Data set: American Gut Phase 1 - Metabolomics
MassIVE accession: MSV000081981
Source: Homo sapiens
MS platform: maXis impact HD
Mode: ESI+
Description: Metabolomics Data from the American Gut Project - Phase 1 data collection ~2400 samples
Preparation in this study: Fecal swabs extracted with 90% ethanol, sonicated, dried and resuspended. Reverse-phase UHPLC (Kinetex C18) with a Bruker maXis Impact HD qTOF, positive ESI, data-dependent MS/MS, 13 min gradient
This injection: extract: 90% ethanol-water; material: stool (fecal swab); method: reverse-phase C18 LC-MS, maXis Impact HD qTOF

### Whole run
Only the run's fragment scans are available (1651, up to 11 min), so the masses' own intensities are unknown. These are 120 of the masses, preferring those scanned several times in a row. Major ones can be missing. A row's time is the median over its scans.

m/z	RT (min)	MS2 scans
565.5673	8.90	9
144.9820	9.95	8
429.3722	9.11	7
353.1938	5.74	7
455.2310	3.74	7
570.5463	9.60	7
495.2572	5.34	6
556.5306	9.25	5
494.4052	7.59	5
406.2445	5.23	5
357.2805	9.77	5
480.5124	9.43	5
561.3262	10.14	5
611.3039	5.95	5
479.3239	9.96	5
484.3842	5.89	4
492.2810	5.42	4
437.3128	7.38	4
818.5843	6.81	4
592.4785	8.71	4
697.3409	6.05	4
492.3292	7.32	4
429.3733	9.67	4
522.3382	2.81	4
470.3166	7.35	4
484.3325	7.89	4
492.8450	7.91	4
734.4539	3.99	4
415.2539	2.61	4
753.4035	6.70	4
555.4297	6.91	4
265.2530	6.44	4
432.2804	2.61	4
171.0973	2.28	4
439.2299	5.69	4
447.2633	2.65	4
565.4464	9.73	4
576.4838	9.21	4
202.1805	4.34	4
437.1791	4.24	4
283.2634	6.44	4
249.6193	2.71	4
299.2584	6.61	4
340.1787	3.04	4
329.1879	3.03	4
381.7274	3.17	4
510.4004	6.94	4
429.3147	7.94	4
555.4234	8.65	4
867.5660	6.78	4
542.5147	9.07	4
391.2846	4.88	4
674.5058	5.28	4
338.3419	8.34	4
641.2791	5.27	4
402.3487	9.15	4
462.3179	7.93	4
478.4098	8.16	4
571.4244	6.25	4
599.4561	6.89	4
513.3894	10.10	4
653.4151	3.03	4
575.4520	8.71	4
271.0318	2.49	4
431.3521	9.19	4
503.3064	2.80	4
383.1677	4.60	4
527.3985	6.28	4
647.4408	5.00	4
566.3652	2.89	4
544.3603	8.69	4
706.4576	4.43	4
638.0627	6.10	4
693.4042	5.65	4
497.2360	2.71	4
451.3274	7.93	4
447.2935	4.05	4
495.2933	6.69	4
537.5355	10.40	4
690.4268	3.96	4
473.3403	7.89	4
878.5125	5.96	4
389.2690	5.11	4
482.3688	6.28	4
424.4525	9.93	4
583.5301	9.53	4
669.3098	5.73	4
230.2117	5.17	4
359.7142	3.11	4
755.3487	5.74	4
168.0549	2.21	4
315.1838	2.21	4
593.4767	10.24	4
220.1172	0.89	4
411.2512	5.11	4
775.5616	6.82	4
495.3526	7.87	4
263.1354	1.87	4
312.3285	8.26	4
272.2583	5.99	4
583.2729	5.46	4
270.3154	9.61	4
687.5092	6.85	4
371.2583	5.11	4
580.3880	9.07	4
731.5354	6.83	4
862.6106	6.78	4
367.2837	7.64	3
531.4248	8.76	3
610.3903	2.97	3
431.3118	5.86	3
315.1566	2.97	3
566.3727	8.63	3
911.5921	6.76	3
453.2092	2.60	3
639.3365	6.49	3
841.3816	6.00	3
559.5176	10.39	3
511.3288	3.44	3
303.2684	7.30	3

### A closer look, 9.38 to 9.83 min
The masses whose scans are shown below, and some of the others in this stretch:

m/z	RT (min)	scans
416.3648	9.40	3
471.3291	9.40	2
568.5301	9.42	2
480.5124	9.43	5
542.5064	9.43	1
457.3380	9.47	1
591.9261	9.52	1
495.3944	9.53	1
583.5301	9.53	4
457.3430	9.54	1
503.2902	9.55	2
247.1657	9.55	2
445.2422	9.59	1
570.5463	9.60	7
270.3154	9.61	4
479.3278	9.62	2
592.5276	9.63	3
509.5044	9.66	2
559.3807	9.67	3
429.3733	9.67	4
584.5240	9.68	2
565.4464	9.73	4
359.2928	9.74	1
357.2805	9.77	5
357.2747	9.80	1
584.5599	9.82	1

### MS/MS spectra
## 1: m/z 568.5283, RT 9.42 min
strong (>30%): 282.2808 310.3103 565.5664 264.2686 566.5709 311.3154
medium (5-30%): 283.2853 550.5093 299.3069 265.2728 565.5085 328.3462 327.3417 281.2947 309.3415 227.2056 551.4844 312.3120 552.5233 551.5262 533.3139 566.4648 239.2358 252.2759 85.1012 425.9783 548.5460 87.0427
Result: Best ion formula, uncertain: C35H70NO4+.

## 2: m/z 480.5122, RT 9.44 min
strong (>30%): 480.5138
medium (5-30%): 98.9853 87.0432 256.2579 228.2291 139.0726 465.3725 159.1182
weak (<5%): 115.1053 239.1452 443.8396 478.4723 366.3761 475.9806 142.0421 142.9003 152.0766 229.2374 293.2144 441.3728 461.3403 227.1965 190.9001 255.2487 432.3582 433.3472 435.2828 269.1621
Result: Best ion formula, uncertain: C32H66NO+. A better scan would help confirm this.

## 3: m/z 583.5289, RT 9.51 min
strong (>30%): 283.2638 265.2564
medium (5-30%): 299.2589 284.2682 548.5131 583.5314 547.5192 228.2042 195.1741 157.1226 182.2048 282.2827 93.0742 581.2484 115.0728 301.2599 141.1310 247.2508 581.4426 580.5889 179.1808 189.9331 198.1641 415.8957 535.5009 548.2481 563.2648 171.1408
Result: C36H71O5+; most likely C36H70O5 as [M+H]+. No structure assigned. Likely class: Fatty Acyls.
Peaks: 583.5314: precursor; 299.2589: C18H35O3+; 283.2638: C18H35O2+; 195.1741: C13H23O+; 157.1226: C9H17O2+
Chance of each structure for C36H70O5 [M+H]+: 12-(12-hydroxyoctadecanoyloxy)octadecanoic acid, CCCCCCC(O)CCCCCCCCCCC(=O)OC(CCCCCC)CCCCCCCCCCC(=O)O: 20%; 12-(7-hydroxyoctadecanoyloxy)octadecanoic acid, CCCCCCCCCCCC(O)CCCCCC(=O)OC(CCCCCC)CCCCCCCCCCC(=O)O: 8%; 2-(2-hexadecanoyloxyethoxy)ethyl hexadecanoate, CCCCCCCCCCCCCCCC(=O)OCCOCCOC(=O)CCCCCCCCCCCCCCC: 3%; none of these: 69%

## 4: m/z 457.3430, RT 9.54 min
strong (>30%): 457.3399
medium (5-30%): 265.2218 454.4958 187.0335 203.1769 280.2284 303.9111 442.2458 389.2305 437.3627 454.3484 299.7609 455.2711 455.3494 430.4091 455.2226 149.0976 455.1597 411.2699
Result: Best ion formula, uncertain: C28H45N2O3+. A better scan would help confirm this.

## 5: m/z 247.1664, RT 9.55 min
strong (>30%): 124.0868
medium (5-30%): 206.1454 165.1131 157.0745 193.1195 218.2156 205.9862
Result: Best ion formula, uncertain: C12H19N6+. A better scan would help confirm this.
Peaks: 193.1195: C8H13N6+ (loss of C4H6); 165.1131: C8H13N4+ (loss of C4H6N2); 124.0868: C6H10N3+

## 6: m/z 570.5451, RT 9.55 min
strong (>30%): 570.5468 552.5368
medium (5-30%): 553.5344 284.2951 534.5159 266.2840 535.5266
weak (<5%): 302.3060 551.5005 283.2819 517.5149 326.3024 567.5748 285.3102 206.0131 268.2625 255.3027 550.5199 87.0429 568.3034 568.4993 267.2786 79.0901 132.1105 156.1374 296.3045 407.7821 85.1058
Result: A weak lead: Cer 35:0;O3, C35H71NO4, [M+H]+. A better scan would help confirm this.
Peaks: 570.5468: precursor; 552.5368: C35H70NO3+ (loss of H2O); 302.3060: C18H40NO2+; 284.2951: C18H38NO+; 268.2625: C17H34NO+; 266.2840: C18H36N+; 255.3027: C18H39+; 156.1374: C9H18NO+

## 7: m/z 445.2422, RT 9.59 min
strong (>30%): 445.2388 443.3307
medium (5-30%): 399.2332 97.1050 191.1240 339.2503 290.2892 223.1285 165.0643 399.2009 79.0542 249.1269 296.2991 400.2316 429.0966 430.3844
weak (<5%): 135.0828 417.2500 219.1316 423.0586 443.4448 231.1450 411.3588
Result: Precursor loses C2H6O to 399.2009. Small ions: 79.0542 C6H7+.

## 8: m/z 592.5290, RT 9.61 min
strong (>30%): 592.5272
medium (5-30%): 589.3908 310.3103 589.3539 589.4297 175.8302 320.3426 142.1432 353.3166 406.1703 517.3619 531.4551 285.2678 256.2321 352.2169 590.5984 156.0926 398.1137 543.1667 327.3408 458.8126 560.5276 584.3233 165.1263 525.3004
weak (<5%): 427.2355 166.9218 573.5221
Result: Comes out with scan 6, and together they fit one molecule, C35H71NO4, as [M+H]+ there and [M+Na]+ here. Without that clue: Best ion formula, uncertain: C37H70NO4+. A better scan would help confirm this.

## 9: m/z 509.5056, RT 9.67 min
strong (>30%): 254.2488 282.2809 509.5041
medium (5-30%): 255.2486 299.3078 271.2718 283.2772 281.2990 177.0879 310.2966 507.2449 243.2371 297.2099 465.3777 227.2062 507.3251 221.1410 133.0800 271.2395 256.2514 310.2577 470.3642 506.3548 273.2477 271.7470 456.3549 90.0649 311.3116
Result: Best ion formula, uncertain: C32H65N2O2+. A better scan would help confirm this.

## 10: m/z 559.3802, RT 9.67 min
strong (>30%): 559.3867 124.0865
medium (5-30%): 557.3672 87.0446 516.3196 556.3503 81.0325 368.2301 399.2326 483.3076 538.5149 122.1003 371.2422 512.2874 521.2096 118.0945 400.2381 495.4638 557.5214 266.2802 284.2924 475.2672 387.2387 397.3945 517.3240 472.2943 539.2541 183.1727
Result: Small ions: 124.0865 C6H10N3+, 87.0446 C4H7O2+.

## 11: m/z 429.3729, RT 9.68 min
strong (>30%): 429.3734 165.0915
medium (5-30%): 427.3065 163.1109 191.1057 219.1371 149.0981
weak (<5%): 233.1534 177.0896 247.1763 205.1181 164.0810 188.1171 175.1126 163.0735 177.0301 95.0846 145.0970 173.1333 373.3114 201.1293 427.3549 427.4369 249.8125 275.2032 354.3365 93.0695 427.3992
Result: Ion formula C29H49O2+; adduct and structure open. A better scan would help confirm this.
Peaks: 429.3734: precursor; 373.3114: C25H41O2+ (loss of C4H8); 233.1534: C15H21O2+; 219.1371: C14H19O2+; 191.1057: C12H15O2+; 177.0896: C11H13O2+; 165.0915: C10H13O2+; 163.1109: C11H15O+; 95.0846: C7H11+

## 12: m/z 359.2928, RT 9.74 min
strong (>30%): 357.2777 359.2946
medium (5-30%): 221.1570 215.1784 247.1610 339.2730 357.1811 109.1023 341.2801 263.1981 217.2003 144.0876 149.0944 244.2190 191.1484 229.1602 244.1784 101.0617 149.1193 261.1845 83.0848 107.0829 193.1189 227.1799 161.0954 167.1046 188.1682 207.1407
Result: Ion formula C24H39O2+; adduct and structure open. A better scan would help confirm this.

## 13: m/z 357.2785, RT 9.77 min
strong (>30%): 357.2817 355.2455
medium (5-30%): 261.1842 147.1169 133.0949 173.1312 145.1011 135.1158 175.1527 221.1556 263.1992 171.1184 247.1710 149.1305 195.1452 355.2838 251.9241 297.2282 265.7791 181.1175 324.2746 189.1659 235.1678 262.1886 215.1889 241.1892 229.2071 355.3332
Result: Small ions: 147.1169 C11H15+, 145.1011 C11H13+, 135.1158 C10H15+.

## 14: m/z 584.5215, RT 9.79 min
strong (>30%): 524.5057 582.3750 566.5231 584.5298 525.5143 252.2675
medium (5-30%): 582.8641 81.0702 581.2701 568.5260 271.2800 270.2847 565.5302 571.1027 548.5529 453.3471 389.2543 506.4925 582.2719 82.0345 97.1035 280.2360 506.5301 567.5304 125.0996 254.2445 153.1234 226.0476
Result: Ion formula C35H70NO5+; adduct and structure open. A better scan would help confirm this.

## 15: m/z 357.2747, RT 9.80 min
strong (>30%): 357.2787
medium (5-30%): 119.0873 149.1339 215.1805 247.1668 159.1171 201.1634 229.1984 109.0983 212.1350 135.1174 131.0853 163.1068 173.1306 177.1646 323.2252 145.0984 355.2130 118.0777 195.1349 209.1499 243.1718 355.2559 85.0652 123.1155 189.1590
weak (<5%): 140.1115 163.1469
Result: Small ions: 163.1068 C6H15N2O3+, 135.1174 C10H15+, 131.0853 C10H11+, 85.0652 C5H9O+.

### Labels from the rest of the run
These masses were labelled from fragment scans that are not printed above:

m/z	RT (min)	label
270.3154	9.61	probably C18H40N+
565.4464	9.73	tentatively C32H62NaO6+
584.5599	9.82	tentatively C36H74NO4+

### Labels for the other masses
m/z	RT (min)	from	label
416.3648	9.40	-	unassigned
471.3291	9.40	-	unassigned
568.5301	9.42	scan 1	tentatively C35H70NO4+
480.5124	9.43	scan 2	tentatively C32H66NO+
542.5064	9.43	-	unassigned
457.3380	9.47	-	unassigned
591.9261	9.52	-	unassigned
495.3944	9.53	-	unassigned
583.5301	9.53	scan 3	probably C36H70O5 [M+H]+
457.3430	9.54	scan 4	tentatively C28H45N2O3+
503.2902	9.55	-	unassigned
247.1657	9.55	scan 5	tentatively C12H19N6+
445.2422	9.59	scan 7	unassigned
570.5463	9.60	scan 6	tentatively Cer 35:0;O3, C35H71NO4 [M+H]+
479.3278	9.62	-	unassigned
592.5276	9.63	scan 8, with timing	tentatively C37H70NO4+, though it may just be [M+Na]+ of the molecule that gives 570.5463 (tentatively Cer 35:0;O3)
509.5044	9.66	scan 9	tentatively C32H65N2O2+
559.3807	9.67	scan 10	unassigned
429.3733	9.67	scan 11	probably C29H49O2+
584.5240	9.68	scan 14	probably C35H70NO5+
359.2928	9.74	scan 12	probably C24H39O2+
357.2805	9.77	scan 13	unassigned
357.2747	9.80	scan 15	unassigned